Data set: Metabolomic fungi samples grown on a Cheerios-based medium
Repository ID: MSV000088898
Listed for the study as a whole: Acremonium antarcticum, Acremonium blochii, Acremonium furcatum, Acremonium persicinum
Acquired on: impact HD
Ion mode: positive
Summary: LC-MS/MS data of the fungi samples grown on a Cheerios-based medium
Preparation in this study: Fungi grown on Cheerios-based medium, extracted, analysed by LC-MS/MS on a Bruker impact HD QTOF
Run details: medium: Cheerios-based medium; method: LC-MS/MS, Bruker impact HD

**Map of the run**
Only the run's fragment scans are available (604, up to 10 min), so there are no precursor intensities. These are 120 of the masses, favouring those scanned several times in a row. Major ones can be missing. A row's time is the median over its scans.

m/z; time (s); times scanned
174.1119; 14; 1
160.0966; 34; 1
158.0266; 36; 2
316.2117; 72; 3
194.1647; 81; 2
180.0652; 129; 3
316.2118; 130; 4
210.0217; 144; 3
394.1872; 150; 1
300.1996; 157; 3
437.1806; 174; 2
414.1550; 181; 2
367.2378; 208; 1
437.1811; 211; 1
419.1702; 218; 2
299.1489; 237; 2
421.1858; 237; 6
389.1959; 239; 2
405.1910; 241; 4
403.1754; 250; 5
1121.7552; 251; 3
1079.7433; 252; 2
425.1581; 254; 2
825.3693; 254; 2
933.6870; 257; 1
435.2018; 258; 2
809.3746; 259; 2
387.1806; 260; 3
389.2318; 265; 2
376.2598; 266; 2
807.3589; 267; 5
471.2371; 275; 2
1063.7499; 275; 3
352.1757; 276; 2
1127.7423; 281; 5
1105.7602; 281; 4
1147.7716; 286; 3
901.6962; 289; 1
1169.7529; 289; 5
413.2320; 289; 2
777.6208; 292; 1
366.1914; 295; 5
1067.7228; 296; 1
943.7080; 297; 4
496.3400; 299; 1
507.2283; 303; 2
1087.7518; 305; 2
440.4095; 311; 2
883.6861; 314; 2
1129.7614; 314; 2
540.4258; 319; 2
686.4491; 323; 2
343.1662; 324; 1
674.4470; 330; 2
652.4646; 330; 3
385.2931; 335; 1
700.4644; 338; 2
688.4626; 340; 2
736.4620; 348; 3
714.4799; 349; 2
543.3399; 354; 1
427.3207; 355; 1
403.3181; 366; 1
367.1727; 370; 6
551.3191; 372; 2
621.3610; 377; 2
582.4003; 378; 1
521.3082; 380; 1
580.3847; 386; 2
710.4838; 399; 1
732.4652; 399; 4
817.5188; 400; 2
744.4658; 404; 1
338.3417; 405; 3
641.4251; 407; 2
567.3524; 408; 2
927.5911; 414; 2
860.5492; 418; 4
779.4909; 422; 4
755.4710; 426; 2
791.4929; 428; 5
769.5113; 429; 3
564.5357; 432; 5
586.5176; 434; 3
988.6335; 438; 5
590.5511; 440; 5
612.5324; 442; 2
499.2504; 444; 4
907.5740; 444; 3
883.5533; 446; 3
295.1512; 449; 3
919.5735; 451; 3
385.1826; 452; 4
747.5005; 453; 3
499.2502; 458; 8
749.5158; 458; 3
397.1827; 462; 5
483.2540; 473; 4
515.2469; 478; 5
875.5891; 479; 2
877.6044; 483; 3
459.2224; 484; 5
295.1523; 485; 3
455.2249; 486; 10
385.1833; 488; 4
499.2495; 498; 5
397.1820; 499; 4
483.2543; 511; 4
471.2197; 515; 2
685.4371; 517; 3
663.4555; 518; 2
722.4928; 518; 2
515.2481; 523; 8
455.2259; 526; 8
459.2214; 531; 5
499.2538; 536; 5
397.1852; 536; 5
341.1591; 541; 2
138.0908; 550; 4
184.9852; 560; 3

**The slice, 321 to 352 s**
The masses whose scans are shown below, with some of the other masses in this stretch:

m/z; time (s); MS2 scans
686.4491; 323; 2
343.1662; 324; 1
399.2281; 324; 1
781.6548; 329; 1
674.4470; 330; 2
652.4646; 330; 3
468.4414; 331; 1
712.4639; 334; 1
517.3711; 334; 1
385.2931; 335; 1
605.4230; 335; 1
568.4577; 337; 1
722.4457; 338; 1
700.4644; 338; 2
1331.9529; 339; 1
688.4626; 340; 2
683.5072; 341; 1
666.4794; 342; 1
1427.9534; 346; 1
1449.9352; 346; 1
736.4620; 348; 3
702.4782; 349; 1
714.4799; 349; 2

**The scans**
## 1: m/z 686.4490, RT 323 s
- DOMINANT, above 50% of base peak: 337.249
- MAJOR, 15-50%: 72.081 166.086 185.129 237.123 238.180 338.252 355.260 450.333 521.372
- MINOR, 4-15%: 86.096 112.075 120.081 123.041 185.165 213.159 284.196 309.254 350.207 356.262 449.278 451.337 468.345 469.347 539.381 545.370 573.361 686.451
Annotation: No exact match. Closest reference: Scopularide b, CCCCCCCCC(C)C1CC(=O)NCC(=O)NC(C(C)C)C(=O)NC(CC(C)C)C(=O)NC(C)C(=O)NC(Cc2ccccc2)C(=O)O1 ([M+H]+ 700.4644), shifted by -14.0157 (-CH2). Ion C37H60N5O7+, neutral C37H59N5O7. The formula is firmer than the structure.
Assigned peaks: 686.451 = C37H60N5O7+ precursor; 350.207 = C18H28N3O4+; 309.254 = C18H33N2O2+; 284.196 = C14H26N3O3+; 238.180 = C14H24NO2+; 237.123 = C12H17N2O3+; 213.159 = C11H21N2O2+; 185.165 = C10H21N2O+; 185.129 = C9H17N2O2+; 166.086 = C9H12NO2+; 120.081 = C8H10N+; 86.096 = C5H12N+; 72.081 = C4H10N+

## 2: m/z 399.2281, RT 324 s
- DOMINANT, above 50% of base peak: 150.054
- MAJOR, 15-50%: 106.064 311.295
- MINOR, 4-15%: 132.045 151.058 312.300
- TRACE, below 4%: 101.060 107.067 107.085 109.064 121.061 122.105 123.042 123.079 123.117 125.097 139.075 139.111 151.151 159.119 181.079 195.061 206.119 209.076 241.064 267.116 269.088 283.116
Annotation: Ion C23H31N2O4+, likely [M+H]+ of C23H30N2O4; structure open. Estimated probability 0.94. Likely class: Benzene and substituted derivatives.
Assigned peaks: 150.054 = C8H8NO2+; 132.045 = C8H6NO+; 106.064 = C7H8N+
Chance of each structure for C23H30N2O4 [M+H]+: CCCCOC(=O)Nc1ccc(Cc2ccc(NC(=O)OCCCC)cc2)cc1: 0.19; CC(C)COC(=O)Nc1ccc(Cc2ccc(NC(=O)OCC(C)C)cc2)cc1: 0.19; something else: 0.62

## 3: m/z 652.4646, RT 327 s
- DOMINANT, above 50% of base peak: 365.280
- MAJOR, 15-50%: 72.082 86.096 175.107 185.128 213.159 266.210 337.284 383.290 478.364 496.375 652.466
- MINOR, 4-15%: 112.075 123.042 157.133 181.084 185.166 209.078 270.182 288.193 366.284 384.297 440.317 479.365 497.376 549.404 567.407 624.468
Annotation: Ion formula probably C34H62N5O7+. A better scan would help confirm this. Estimated probability 0.72.
Assigned peaks: 652.466 = C34H62N5O7+ precursor; 624.468 = C33H62N5O6+ (CO lost); 567.407 = C30H55N4O6+ (C4H7NO lost); 365.280 = C21H37N2O3+; 337.284 = C20H37N2O2+; 266.210 = C16H28NO2+; 213.159 = C11H21N2O2+; 185.128 = C9H17N2O2+; 175.107 = C7H15N2O3+; 157.133 = C8H17N2O+; 112.075 = C6H10NO+; 86.096 = C5H12N+

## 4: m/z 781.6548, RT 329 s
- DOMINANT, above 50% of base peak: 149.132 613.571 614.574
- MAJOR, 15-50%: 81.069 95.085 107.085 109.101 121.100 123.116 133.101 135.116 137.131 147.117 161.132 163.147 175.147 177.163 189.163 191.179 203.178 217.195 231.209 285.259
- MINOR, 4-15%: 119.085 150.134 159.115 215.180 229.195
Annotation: By mass alone: 163.147 C12H19+, 161.132 C12H17+, 147.117 C11H15+, 133.101 C10H13+, 123.116 C9H15+, 119.085 C9H11+, 109.101 C8H13+, 107.085 C8H11+, 95.085 C7H11+, 81.069 C6H9+.

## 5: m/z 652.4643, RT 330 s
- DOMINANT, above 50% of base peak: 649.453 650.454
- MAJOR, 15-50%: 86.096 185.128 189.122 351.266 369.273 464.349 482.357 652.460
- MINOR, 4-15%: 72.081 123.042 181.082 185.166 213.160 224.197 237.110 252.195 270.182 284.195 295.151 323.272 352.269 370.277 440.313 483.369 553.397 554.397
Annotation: Ion C34H62N5O7+, likely [M+H]+ of C34H61N5O7; structure open. Estimated probability 0.94.
Assigned peaks: 554.397 = C33H52N3O4+; 440.313 = C23H42N3O5+; 369.273 = C20H37N2O4+; 323.272 = C24H35+; 284.195 = C14H26N3O3+; 252.195 = C15H26NO2+; 237.110 = C13H17O4+; 213.160 = C11H21N2O2+; 189.122 = C8H17N2O3+; 185.128 = C9H17N2O2+; 181.082 = C5H13N2O5+; 86.096 = C5H12N+; 72.081 = C4H10N+
Chance of each structure for C34H61N5O7 [M+H]+: Scopularide I, CCCCCCCCC(C)C1CC(=O)NCC(=O)NC(C(C)C)C(=O)NC(CC(C)C)C(=O)NC(C)C(=O)NC(C(C)C)C(=O)O1: 0.15; something else: 0.85

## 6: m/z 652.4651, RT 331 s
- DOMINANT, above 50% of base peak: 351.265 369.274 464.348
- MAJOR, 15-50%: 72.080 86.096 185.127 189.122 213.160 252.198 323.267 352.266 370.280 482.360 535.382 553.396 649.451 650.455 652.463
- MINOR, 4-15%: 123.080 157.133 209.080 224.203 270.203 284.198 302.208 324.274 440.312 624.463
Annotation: Ion C34H62N5O7+, likely [M+H]+ of C34H61N5O7; structure open. Estimated probability 0.92.
Assigned peaks: 652.463 = C34H62N5O7+ precursor; 624.463 = C33H62N5O6+ (CO lost); 553.396 = C29H53N4O6+ (C5H9NO lost); 535.382 = C29H51N4O5+; 440.312 = C23H42N3O5+; 369.274 = C20H37N2O4+; 324.274 = C17H34N5O+; 323.267 = C19H35N2O2+; 213.160 = C11H21N2O2+; 189.122 = C8H17N2O3+; 185.127 = C9H17N2O2+; 157.133 = C8H17N2O+; 123.080 = C8H11O+; 86.096 = C5H12N+; 72.080 = C4H10N+
Chance of each structure for C34H61N5O7 [M+H]+: Scopularide I, CCCCCCCCC(C)C1CC(=O)NCC(=O)NC(C(C)C)C(=O)NC(CC(C)C)C(=O)NC(C)C(=O)NC(C(C)C)C(=O)O1: 0.14; something else: 0.86

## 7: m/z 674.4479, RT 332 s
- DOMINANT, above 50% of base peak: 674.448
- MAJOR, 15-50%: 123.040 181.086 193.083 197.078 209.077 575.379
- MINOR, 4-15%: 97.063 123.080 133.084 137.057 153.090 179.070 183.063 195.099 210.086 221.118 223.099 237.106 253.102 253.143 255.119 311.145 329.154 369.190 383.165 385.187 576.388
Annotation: Comes out with scan 5, and the two masses fit one molecule, C34H61N5O7, as [M+H]+ there and [M+Na]+ here. The ion is then C34H61N5NaO7+.
Assigned peaks: 674.448 = C34H61N5NaO7+ precursor; 221.118 = C13H17O3+; 193.083 = C9H14NaO3+; 181.086 = C10H13O3+; 179.070 = C10H11O3+; 153.090 = C9H13O2+; 123.080 = C8H11O+

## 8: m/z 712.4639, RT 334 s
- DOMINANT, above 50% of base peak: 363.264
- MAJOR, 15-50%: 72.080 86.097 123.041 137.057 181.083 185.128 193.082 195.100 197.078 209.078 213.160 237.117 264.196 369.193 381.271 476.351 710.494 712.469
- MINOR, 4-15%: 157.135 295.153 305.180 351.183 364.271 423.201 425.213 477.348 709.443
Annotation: By mass alone: 86.097 C5H12N+, 72.080 C4H10N+. Often a marker: 86.097 (leucine or isoleucine immonium); isomers are possible.

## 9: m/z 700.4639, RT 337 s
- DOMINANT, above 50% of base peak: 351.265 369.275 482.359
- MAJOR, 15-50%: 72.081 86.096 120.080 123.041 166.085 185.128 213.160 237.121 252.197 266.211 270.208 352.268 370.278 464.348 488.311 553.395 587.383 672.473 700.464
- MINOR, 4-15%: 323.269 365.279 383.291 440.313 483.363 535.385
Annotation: Tentative: Scopularide b (C38H61N5O7, [M+H]+), C1(C)NC(=O)C(CC(C)C)NC(=O)C(C(C)C)NC(=O)CNC(=O)CC(C(C)CCCCCCCC)OC(=O)C(Cc2ccccc2)NC1=O, or a close isomer.
Assigned peaks: 700.464 = C38H62N5O7+ precursor; 323.269 = C19H35N2O2+; 252.197 = C15H26NO2+; 213.160 = C11H21N2O2+; 185.128 = C9H17N2O2+; 166.085 = C9H12NO2+; 120.080 = C8H10N+; 86.096 = C5H12N+; 72.081 = C4H10N+

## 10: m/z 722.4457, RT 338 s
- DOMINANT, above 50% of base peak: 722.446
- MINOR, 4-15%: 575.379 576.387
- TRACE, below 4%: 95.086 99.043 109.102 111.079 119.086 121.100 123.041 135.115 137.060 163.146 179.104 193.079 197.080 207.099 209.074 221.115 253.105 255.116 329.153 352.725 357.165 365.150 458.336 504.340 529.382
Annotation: Appears at about the same time as scan 9, and together they fit one molecule, C38H61N5O7, as [M+H]+ there and [M+Na]+ here. Tentatively Scopularide b, CCCCCCCCC(C)C1CC(=O)NCC(=O)NC(C(C)C)C(=O)NC(CC(C)C)C(=O)NC(C)C(=O)NC(Cc2ccccc2)C(=O)O1 or a related isomer (C38H61N5O7, [M+Na]+). Estimated probability 0.58.
Assigned peaks: 722.446 = C38H61N5NaO7+ precursor; 329.153 = C23H21O2+; 179.104 = C9H16NaO2+; 121.100 = C9H13+; 119.086 = C9H11+; 111.079 = C7H11O+; 109.102 = C8H13+; 99.043 = C5H7O2+; 95.086 = C7H11+
Chance of each structure for C38H61N5O7 [M+Na]+: Scopularide b, CCCCCCCCC(C)C1CC(=O)NCC(=O)NC(C(C)C)C(=O)NC(CC(C)C)C(=O)NC(C)C(=O)NC(Cc2ccccc2)C(=O)O1: 0.38; something else: 0.62

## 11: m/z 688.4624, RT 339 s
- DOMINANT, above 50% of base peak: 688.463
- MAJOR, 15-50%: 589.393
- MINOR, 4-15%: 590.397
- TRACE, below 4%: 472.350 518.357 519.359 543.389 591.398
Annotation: Ion C35H63N5NaO7+, likely [M+Na]+ of C35H63N5O7; structure open. A better scan would help confirm this. Estimated probability 0.85.
Chance of each structure for C35H63N5O7 [M+Na]+: CCCCCCCC(C)CC(C)C1OC(=O)C(C)NC(=O)C(C)NC(=O)C(CC(C)C)NC(=O)C(C(C)C)NC(=O)CNC(=O)C1C (in silico): 0.11; CC(C)CCCCC(C)(C)CCCC1CC(=O)NCC(=O)NC(C(C)C)C(=O)NC(CC(C)C)C(=O)NC(C)C(=O)NC(C)C(=O)O1: 0.06; something else: 0.83

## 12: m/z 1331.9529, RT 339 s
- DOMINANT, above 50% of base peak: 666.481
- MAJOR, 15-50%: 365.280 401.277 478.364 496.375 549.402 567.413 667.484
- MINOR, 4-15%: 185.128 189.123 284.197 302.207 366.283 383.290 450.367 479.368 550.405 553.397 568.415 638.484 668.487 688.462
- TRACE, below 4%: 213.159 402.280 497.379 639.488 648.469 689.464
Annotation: Elutes with scan 11, and the two masses fit one molecule, C35H63N5O7, as [M+Na]+ there and [2M+H]+ here. The ion is then C70H127N10O14+.

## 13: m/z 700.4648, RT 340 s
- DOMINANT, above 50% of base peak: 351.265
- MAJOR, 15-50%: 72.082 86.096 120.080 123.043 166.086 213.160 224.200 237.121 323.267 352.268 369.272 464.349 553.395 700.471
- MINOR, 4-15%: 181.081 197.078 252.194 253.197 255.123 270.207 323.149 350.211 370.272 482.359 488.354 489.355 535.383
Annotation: Ion C38H62N5O7+, likely [M+H]+ of C38H61N5O7; structure open. Estimated probability 0.97.
Assigned peaks: 535.383 = C29H51N4O5+; 370.272 = C24H36NO2+; 350.211 = C23H28NO2+; 323.267 = C19H35N2O2+; 270.207 = C15H28NO3+; 252.194 = C15H26NO2+; 224.200 = C14H26NO+; 213.160 = C11H21N2O2+; 197.078 = C5H13N2O6+; 181.081 = C5H13N2O5+; 166.086 = C9H12NO2+; 120.080 = C8H10N+; 86.096 = C5H12N+

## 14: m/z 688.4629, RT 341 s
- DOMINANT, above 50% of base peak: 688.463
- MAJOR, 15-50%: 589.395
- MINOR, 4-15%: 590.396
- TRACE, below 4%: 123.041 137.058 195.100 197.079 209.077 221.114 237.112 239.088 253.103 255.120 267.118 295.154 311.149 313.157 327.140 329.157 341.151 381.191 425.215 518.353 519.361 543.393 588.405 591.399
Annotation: Ion C35H63N5NaO7+, likely [M+Na]+ of C35H63N5O7; structure open. A better scan would help confirm this. Estimated probability 0.83.
Assigned peaks: 688.463 = C35H63N5NaO7+ precursor; 195.100 = C11H15O3+
Chance of each structure for C35H63N5O7 [M+Na]+: CCCCCCCC(C)CC(C)C1OC(=O)C(C)NC(=O)C(C)NC(=O)C(CC(C)C)NC(=O)C(C(C)C)NC(=O)CNC(=O)C1C (in silico): 0.11; CC(C)CCCCC(C)(C)CCCC1CC(=O)NCC(=O)NC(C(C)C)C(=O)NC(CC(C)C)C(=O)NC(C)C(=O)NC(C)C(=O)O1: 0.06; something else: 0.83

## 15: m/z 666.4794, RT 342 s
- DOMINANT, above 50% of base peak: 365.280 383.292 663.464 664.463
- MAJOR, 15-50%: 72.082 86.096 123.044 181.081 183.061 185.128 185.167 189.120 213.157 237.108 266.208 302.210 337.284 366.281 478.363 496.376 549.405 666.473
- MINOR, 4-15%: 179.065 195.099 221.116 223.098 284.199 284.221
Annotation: Appears at about the same time as scan 11, and together they fit one molecule, C35H63N5O7, as [M+Na]+ there and [M+H]+ here. The ion is then C35H64N5O7+.
Assigned peaks: 666.473 = C35H64N5O7+ precursor; 337.284 = C20H37N2O2+; 302.210 = C19H28NO2+; 284.221 = C16H30NO3+; 284.199 = C19H26NO+; 266.208 = C11H28N3O4+; 237.108 = C8H17N2O6+; 223.098 = C13H11N4+; 221.116 = C13H17O3+; 185.128 = C9H17N2O2+; 183.061 = C4H11N2O6+; 181.081 = C5H13N2O5+; 179.065 = C5H11N2O5+; 86.096 = C5H12N+; 72.082 = C4H10N+
Chance of each structure for C35H63N5O7 [M+H]+: CC(C)CCCCC(C)(C)CCCC1CC(=O)NCC(=O)NC(C(C)C)C(=O)NC(CC(C)C)C(=O)NC(C)C(=O)NC(C)C(=O)O1: 0.12; CCCCCCCC(C)CC(C)C1OC(=O)C(C)NC(=O)C(C)NC(=O)C(CC(C)C)NC(=O)C(C(C)C)NC(=O)CNC(=O)C1C (in silico): 0.06; something else: 0.82

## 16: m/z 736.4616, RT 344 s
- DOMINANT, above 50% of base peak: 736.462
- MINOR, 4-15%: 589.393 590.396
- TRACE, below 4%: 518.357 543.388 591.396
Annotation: Ion C39H63N5NaO7+, likely [M+Na]+ of C39H63N5O7; structure open. Estimated probability 0.73.
Chance of each structure for C39H63N5O7 [M+Na]+: Scopularide C, CCCCCCC(C)CC(C)C1CC(=O)NCC(=O)NC(C(C)C)C(=O)NC(CC(C)C)C(=O)NC(C)C(=O)NC(Cc2ccccc2)C(=O)O1: 0.17; something else: 0.83

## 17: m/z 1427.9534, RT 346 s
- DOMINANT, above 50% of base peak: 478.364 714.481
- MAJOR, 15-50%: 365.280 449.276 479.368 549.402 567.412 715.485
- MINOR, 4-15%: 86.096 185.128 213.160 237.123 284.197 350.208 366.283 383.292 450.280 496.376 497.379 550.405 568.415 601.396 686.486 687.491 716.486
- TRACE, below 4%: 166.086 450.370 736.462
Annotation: Comes out with scan 16, and together they fit one molecule, C39H63N5O7, as [M+Na]+ there and [2M+H]+ here. That would make the ion C78H127N10O14+.

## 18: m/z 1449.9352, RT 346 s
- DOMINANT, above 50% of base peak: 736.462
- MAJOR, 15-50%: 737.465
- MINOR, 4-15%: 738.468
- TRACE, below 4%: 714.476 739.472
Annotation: Elutes with scan 16, and together they fit one molecule, C39H63N5O7, as [M+Na]+ there and [2M+Na]+ here. That would make the ion C78H126N10NaO14+.

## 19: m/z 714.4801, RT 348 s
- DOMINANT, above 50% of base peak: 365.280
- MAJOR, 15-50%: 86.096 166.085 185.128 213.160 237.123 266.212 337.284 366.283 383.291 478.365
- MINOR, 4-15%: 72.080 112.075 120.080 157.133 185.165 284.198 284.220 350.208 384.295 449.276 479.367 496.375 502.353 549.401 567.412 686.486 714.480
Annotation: Elutes with scan 16, and the two masses fit one molecule, C39H63N5O7, as [M+Na]+ there and [M+H]+ here. That would make the ion C39H64N5O7+.
Assigned peaks: 714.480 = C39H64N5O7+ precursor; 686.486 = C38H64N5O6+ (CO lost); 502.353 = C30H48NO5+; 337.284 = C20H37N2O2+; 266.212 = C16H28NO2+; 237.123 = C12H17N2O3+; 213.160 = C11H21N2O2+; 185.165 = C10H21N2O+; 185.128 = C9H17N2O2+; 166.085 = C9H12NO2+; 120.080 = C8H10N+; 86.096 = C5H12N+; 72.080 = C4H10N+

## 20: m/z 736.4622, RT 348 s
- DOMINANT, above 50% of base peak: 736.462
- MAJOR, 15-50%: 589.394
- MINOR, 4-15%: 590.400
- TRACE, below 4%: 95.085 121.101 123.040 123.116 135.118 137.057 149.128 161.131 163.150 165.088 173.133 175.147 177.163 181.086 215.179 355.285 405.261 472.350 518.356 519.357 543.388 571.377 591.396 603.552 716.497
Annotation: Ion formula probably C39H63N5NaO7+. Estimated probability 0.73.
Assigned peaks: 736.462 = C39H63N5NaO7+ precursor; 181.086 = C10H13O3+; 175.147 = C13H19+; 161.131 = C12H17+; 149.128 = C6H17N2O2+; 135.118 = C10H15+; 123.116 = C9H15+; 95.085 = C7H11+
Chance of each structure for C39H63N5O7 [M+Na]+: Scopularide C, CCCCCCC(C)CC(C)C1CC(=O)NCC(=O)NC(C(C)C)C(=O)NC(CC(C)C)C(=O)NC(C)C(=O)NC(Cc2ccccc2)C(=O)O1: 0.17; something else: 0.83

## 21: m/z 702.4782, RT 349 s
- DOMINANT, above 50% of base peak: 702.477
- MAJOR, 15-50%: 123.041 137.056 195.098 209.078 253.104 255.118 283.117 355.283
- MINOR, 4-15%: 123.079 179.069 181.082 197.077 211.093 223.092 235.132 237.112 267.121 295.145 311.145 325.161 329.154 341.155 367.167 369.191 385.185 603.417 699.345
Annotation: Unassigned.

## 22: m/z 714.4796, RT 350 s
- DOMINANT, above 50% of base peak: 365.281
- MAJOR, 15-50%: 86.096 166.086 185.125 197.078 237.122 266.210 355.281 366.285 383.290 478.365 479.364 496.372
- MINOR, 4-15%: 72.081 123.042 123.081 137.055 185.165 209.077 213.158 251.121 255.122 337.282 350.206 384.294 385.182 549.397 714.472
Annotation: Comes out with scan 16, and the two masses fit one molecule, C39H63N5O7, as [M+Na]+ there and [M+H]+ here. That would make the ion C39H64N5O7+.
Assigned peaks: 714.472 = C39H64N5O7+ precursor; 384.294 = C19H38N5O3+; 350.206 = C18H28N3O4+; 266.210 = C16H28NO2+; 237.122 = C12H17N2O3+; 209.077 = C6H13N2O6+; 185.165 = C10H21N2O+; 166.086 = C9H12NO2+; 123.081 = C8H11O+; 86.096 = C5H12N+; 72.081 = C4H10N+

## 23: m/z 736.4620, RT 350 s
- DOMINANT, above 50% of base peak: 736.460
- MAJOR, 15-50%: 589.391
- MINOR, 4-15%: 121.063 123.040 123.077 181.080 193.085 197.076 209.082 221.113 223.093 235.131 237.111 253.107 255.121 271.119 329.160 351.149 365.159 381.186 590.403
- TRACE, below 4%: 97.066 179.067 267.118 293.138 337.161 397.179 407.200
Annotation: Ion formula probably C39H63N5NaO7+. A better scan would help confirm this. Estimated probability 0.72.
Assigned peaks: 736.460 = C39H63N5NaO7+ precursor; 407.200 = C20H32NaO7+; 197.076 = C5H13N2O6+; 193.085 = C11H13O3+; 97.066 = C6H9O+
Chance of each structure for C39H63N5O7 [M+Na]+: Scopularide C, CCCCCCC(C)CC(C)C1CC(=O)NCC(=O)NC(C(C)C)C(=O)NC(CC(C)C)C(=O)NC(C)C(=O)NC(Cc2ccccc2)C(=O)O1: 0.11; something else: 0.89

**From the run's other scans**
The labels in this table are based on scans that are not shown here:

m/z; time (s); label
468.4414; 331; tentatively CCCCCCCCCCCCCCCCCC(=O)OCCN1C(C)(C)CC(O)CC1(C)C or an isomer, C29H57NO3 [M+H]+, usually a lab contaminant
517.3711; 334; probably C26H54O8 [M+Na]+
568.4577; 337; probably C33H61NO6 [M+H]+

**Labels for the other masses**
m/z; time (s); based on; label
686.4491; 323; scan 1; probably C37H59N5O7 [M+H]+
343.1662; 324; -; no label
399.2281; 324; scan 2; probably C23H30N2O4 [M+H]+
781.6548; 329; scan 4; no label
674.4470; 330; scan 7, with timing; probably [M+Na]+ of the molecule that gives 652.4646 (C34H61N5O7)
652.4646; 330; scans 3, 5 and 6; probably C34H61N5O7 [M+H]+
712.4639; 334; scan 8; no label
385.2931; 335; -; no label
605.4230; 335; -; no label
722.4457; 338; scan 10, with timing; probably [M+Na]+ of the molecule that gives 700.4644 (tentatively Scopularide b or an isomer)
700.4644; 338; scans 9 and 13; tentatively Scopularide b or an isomer, C38H61N5O7 [M+H]+
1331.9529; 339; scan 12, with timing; probably [2M+H]+ of the molecule that gives 666.4794 (C35H63N5O7)
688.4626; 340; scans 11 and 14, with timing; probably [M+Na]+ of the molecule that gives 666.4794 (C35H63N5O7)
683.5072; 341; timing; probably [M+NH4]+ of the molecule that gives 666.4794 (C35H63N5O7)
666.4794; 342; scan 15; probably C35H63N5O7 [M+H]+
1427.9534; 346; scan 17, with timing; probably [2M+H]+ of the molecule that gives 714.4799 (C39H63N5O7)
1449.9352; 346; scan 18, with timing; probably [2M+Na]+ of the molecule that gives 714.4799 (C39H63N5O7)
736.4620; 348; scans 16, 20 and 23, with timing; probably [M+Na]+ of the molecule that gives 714.4799 (C39H63N5O7)
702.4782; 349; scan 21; no label
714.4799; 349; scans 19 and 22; probably C39H63N5O7 [M+H]+

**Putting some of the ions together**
- At 330 s, 2 masses probably come from one molecule, C34H61N5O7: 652.4646 [M+H]+ and 674.4470 [M+Na]+.
- At 338 s, 2 masses probably come from one molecule, tentatively Scopularide b or an isomer (C38H61N5O7): 700.4644 [M+H]+ and 722.4457 [M+Na]+.
- At 342 s, 4 masses probably come from one molecule, C35H63N5O7: 666.4794 [M+H]+, 688.4626 [M+Na]+, 683.5072 [M+NH4]+ and 1331.9529 [2M+H]+.
- At 349 s, 4 masses probably come from one molecule, C39H63N5O7: 714.4799 [M+H]+, 736.4620 [M+Na]+, 1427.9534 [2M+H]+ and 1449.9352 [2M+Na]+.